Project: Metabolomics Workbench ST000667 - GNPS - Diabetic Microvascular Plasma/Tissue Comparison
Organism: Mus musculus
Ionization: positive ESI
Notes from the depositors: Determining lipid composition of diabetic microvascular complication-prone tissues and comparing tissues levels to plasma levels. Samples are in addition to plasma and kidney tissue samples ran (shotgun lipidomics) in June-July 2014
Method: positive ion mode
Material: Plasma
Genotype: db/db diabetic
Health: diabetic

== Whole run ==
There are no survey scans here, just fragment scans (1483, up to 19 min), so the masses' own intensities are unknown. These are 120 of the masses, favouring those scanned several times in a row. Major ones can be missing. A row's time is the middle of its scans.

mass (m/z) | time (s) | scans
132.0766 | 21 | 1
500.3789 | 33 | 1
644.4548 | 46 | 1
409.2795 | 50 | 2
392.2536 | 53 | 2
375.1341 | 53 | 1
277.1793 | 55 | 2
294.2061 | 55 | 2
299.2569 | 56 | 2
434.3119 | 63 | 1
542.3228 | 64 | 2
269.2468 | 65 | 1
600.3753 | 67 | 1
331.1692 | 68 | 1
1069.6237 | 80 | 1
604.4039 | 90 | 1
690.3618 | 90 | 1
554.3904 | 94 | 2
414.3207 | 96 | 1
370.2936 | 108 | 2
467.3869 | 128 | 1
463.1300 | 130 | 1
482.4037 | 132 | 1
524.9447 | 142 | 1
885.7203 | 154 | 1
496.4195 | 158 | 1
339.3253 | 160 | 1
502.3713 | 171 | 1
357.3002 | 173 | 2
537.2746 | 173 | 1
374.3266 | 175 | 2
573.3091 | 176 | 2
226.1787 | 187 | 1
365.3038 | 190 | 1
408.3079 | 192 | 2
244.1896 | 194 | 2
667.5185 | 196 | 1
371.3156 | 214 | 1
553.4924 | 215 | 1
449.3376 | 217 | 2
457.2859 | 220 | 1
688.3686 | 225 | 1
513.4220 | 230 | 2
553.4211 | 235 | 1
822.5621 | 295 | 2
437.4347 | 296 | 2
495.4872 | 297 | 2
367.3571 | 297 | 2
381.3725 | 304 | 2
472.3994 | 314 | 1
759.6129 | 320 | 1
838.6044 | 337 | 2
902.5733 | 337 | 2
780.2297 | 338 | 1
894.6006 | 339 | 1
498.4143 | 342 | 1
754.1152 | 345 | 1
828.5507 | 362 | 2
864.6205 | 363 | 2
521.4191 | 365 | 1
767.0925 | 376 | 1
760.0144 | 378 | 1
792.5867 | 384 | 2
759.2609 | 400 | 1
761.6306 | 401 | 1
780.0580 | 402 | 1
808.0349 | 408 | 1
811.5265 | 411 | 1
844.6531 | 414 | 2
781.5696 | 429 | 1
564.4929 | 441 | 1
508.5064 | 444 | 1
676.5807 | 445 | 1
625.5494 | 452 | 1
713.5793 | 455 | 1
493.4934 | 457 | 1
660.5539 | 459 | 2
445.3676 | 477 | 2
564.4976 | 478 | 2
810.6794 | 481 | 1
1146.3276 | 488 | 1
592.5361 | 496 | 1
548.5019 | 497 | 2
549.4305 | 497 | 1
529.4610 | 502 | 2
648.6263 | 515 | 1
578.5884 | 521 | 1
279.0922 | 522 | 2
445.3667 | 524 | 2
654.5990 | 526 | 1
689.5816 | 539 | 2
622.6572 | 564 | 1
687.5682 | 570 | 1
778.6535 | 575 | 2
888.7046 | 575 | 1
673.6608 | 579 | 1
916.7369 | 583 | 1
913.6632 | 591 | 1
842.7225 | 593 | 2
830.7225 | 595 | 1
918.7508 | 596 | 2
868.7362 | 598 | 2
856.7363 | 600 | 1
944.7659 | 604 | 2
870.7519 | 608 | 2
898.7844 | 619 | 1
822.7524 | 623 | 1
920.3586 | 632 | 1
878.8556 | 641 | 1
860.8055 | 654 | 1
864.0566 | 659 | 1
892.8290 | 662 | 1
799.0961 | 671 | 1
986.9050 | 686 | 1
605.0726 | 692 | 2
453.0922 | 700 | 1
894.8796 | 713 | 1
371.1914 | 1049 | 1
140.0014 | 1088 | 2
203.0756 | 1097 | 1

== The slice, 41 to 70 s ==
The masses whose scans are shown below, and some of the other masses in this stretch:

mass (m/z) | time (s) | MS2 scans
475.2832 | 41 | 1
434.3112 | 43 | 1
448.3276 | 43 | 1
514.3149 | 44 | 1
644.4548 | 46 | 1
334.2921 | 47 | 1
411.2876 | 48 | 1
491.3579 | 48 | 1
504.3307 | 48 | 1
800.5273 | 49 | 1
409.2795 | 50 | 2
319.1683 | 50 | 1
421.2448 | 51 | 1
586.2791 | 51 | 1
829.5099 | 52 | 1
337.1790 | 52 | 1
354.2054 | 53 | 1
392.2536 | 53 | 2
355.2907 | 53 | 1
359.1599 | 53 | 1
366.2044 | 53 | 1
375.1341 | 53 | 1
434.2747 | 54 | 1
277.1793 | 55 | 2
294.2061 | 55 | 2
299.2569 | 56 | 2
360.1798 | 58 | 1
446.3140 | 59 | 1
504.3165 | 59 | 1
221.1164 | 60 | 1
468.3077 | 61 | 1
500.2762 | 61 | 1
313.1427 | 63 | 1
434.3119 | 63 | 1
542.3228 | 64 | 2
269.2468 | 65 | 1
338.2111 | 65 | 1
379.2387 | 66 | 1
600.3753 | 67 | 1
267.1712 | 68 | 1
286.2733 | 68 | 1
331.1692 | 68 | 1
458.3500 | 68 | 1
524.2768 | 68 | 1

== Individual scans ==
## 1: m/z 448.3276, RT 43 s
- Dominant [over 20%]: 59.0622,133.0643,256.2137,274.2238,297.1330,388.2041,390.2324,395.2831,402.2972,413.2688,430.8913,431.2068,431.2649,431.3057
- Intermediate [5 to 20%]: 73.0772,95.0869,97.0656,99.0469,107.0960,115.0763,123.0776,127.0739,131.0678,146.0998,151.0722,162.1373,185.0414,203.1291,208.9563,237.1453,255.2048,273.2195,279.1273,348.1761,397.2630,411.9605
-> Low-mass fragments fit 115.0763 C6H11O2+, 97.0656 C6H9O+.

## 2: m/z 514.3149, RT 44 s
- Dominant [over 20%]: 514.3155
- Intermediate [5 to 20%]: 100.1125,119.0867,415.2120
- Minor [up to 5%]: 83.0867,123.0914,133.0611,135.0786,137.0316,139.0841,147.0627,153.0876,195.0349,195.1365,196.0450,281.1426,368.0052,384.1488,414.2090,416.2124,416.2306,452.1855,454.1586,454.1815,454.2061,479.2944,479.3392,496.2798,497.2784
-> Low-mass fragments fit 123.0914 C7H11N2+, 100.1125 C6H14N+.

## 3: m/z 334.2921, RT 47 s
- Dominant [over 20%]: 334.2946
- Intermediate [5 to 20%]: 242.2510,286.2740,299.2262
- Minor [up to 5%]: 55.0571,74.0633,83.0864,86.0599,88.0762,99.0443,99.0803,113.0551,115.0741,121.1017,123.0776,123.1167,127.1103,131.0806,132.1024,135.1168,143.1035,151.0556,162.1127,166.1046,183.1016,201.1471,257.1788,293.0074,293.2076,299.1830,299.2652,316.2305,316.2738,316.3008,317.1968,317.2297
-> Low-mass fragments fit 132.1024 C6H14NO2+, 131.0806 C5H11N2O2+, 123.1167 C9H15+, 121.1017 C9H13+, 88.0762 C4H10NO+, 86.0599 C4H8NO+, 83.0864 C6H11+.

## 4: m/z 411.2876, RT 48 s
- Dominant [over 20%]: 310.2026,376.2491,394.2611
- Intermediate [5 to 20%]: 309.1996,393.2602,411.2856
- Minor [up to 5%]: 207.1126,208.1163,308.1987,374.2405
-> Mass differences fit NH3 to 394.2611. Ranked ion formulas (unconfirmed): C19H43N2O5S+ 0.29; C22H40ClN4O+ 0.11.

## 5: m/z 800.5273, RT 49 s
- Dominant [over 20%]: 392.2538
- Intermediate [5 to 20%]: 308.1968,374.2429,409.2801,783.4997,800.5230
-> Best ion formula, uncertain: C42H70N7O8+. Another ion of the same compound would help confirm this. (p = 0.74).
Assigned peaks: m/z 308.1968 C16H26N3O3+; m/z 374.2429 C21H32N3O3+; m/z 783.4997 C42H67N6O8+ (loss of NH3); m/z 800.5230 precursor

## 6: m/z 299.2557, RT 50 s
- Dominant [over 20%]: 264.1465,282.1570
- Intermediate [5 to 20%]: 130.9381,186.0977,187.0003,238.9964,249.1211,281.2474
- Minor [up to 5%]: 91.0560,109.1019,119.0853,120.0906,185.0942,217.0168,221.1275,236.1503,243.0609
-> Best ion formula, uncertain: C18H35O3+. This scan alone may not settle the call. Some main peaks are unassigned, so the spectrum may be mixed.

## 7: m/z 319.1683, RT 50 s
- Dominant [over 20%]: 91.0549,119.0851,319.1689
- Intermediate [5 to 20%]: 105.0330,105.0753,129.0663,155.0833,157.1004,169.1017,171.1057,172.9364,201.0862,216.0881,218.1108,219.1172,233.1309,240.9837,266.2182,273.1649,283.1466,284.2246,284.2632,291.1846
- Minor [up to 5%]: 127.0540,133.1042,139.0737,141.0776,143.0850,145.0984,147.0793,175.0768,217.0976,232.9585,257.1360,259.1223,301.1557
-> Best ion formula, uncertain: C22H23O2+. (p = 0.52).
Assigned peaks: m/z 91.0549 C7H7+; m/z 105.0330 C7H5O+; m/z 119.0851 C9H11+; m/z 127.0540 C10H7+; m/z 143.0850 C11H11+; m/z 157.1004 C12H13+; m/z 169.1017 C13H13+; m/z 219.1172 C17H15+; m/z 273.1649 C21H21+ (loss of CH2O2); m/z 283.1466 C22H19+ (loss of 2 H2O); m/z 319.1689 precursor

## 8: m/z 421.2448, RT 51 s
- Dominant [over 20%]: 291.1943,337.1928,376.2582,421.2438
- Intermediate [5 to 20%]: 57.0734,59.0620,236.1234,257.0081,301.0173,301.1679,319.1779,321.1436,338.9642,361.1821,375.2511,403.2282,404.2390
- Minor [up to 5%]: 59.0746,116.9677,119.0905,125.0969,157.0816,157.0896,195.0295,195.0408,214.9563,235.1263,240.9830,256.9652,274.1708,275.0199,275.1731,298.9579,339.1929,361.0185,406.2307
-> Best ion formula, uncertain: C21H33N4O5+. Another ion of the same compound would help confirm this.

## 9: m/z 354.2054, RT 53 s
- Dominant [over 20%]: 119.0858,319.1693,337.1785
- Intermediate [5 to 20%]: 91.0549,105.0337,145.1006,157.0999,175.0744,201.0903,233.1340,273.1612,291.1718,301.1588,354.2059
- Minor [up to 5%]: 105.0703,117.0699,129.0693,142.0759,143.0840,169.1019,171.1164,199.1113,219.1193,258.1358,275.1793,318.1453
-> Ion formula C22H28NO3+; adduct and structure open. (p = 0.99).
Assigned peaks: m/z 91.0549 C7H7+; m/z 105.0337 C7H5O+; m/z 119.0858 C9H11+; m/z 145.1006 C11H13+; m/z 175.0744 C11H11O2+; m/z 199.1113 C14H15O+; m/z 201.0903 C13H13O2+; m/z 233.1340 C18H17+; m/z 301.1588 C22H21O+ (loss of 2 H2O + NH3); m/z 319.1693 C22H23O2+ (loss of H2O + NH3); m/z 337.1785 C22H25O3+ (loss of NH3); m/z 354.2059 precursor

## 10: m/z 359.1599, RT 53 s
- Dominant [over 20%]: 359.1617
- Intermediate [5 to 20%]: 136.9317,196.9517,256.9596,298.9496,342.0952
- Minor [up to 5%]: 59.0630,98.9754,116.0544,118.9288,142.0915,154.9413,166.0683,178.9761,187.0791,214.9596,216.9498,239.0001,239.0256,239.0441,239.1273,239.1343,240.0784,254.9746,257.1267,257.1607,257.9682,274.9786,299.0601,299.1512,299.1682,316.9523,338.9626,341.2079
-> Ion formula C22H24NaO3+; adduct and structure open. Another ion of the same compound would help confirm this.

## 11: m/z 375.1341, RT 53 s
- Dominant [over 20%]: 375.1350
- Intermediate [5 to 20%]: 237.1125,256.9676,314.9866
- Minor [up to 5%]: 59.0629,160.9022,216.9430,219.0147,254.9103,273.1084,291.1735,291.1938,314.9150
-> Ion formula C22H24KO3+; adduct and structure open. Another ion of the same compound would help confirm this.

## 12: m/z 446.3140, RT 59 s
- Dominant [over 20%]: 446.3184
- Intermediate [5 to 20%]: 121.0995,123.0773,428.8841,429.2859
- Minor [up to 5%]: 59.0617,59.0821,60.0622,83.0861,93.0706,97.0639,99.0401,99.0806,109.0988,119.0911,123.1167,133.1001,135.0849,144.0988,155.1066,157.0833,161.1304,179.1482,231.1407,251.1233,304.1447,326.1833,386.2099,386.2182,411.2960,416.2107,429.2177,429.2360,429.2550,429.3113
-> Low-mass fragments fit 123.1167 C9H15+, 93.0706 C7H9+, 83.0861 C6H11+.

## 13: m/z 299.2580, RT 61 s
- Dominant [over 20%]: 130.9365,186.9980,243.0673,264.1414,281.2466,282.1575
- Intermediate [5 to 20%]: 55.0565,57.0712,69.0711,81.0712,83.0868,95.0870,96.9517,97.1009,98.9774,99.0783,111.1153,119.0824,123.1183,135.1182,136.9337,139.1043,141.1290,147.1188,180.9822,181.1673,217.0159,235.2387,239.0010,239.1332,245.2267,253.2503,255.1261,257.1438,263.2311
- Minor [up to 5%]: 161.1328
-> Ion C18H35O3+, likely [M+H]+ of C18H34O3; structure open. Some main peaks are unassigned, so the spectrum may be mixed.

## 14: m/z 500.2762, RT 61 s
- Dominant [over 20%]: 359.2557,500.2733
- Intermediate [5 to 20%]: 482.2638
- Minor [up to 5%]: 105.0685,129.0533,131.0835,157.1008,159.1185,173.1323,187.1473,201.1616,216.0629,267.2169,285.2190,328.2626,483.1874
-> LPE 20:5, C25H42NO7P, [M+H]+; lysophosphatidylethanolamine by its class-specific fragments.
Assigned peaks: m/z 328.2626 C22H34NO+; m/z 482.2638 C25H41NO6P+ (loss of H2O); m/z 500.2733 precursor

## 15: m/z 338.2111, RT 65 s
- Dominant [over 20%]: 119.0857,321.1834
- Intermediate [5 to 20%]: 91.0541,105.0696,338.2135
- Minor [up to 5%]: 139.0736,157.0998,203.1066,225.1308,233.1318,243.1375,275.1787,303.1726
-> Ion formula C22H28NO2+; adduct and structure open. (p = 1.00).
Assigned peaks: m/z 91.0541 C7H7+; m/z 105.0696 C8H9+; m/z 119.0857 C9H11+; m/z 233.1318 C18H17+; m/z 321.1834 C22H25O2+ (loss of NH3); m/z 338.2135 precursor

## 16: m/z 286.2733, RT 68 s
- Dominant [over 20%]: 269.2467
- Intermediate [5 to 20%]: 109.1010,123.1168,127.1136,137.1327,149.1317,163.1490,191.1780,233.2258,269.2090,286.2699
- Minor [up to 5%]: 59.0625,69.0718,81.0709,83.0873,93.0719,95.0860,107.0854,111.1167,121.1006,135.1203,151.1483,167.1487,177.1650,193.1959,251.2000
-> Ion formula C17H36NO2+; adduct and structure open. (p = 1.00).
Assigned peaks: m/z 95.0860 C7H11+; m/z 109.1010 C8H13+; m/z 121.1006 C9H13+; m/z 123.1168 C9H15+; m/z 137.1327 C10H17+; m/z 149.1317 C11H17+; m/z 193.1959 C14H25+; m/z 233.2258 C17H29+ (loss of 2 H2O + NH3); m/z 269.2467 C17H33O2+ (loss of NH3)

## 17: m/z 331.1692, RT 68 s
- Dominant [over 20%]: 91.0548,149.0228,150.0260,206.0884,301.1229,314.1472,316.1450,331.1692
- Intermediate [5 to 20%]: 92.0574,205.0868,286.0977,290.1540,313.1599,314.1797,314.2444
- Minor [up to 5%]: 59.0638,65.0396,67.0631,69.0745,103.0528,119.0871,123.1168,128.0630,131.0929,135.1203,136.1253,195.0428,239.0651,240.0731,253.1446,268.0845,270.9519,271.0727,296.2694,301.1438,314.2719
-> Mass differences fit H2O to 313.1599. Low-mass fragments fit 91.0548 C7H7+.

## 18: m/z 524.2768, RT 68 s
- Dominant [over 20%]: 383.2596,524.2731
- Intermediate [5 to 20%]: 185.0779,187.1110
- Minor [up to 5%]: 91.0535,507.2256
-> Mass differences fit C2H8NO4P to 383.2596. Low-mass fragments fit 91.0535 C7H7+.

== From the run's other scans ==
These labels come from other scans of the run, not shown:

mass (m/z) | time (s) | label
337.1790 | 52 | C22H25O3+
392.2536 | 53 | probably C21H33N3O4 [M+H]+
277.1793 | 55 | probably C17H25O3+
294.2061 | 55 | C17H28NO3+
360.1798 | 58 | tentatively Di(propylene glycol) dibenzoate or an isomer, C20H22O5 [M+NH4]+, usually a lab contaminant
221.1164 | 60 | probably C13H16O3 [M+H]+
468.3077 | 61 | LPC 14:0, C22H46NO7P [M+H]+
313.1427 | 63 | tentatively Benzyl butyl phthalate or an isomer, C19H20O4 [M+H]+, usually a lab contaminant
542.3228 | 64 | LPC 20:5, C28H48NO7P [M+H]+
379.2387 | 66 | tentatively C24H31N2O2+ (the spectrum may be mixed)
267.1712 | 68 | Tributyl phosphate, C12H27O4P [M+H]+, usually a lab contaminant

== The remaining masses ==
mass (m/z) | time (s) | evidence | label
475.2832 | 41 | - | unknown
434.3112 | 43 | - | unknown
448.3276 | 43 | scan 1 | unknown
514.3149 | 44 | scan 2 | unknown
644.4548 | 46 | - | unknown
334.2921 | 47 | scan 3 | unknown
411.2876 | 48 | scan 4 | unknown
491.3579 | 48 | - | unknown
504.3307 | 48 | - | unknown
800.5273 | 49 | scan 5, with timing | probably [2M+NH4]+ of the molecule that gives 392.2536 (C21H33N3O4)
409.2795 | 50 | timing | probably [M+NH4]+ of the molecule that gives 392.2536 (C21H33N3O4)
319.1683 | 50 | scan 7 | tentatively C22H23O2+
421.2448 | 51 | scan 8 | tentatively C21H33N4O5+
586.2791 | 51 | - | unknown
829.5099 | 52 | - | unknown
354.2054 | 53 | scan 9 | C22H28NO3+
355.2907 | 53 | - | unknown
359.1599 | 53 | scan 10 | probably C22H24NaO3+
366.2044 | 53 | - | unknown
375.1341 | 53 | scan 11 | probably C22H24KO3+
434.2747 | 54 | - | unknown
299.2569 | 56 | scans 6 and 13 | probably C18H34O3 [M+H]+ (the spectrum may be mixed)
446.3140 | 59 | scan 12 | unknown
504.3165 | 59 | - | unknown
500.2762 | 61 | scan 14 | LPE 20:5, C25H42NO7P [M+H]+
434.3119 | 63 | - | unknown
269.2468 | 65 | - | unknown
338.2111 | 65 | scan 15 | C22H28NO2+
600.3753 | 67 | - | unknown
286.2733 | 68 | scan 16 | C17H36NO2+
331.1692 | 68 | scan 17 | unknown
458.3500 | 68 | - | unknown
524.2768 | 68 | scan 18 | unknown

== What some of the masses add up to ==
- At 53 s, 3 masses probably come from one molecule, C21H33N3O4: 392.2536 [M+H]+, 409.2795 [M+NH4]+ and 800.5273 [2M+NH4]+.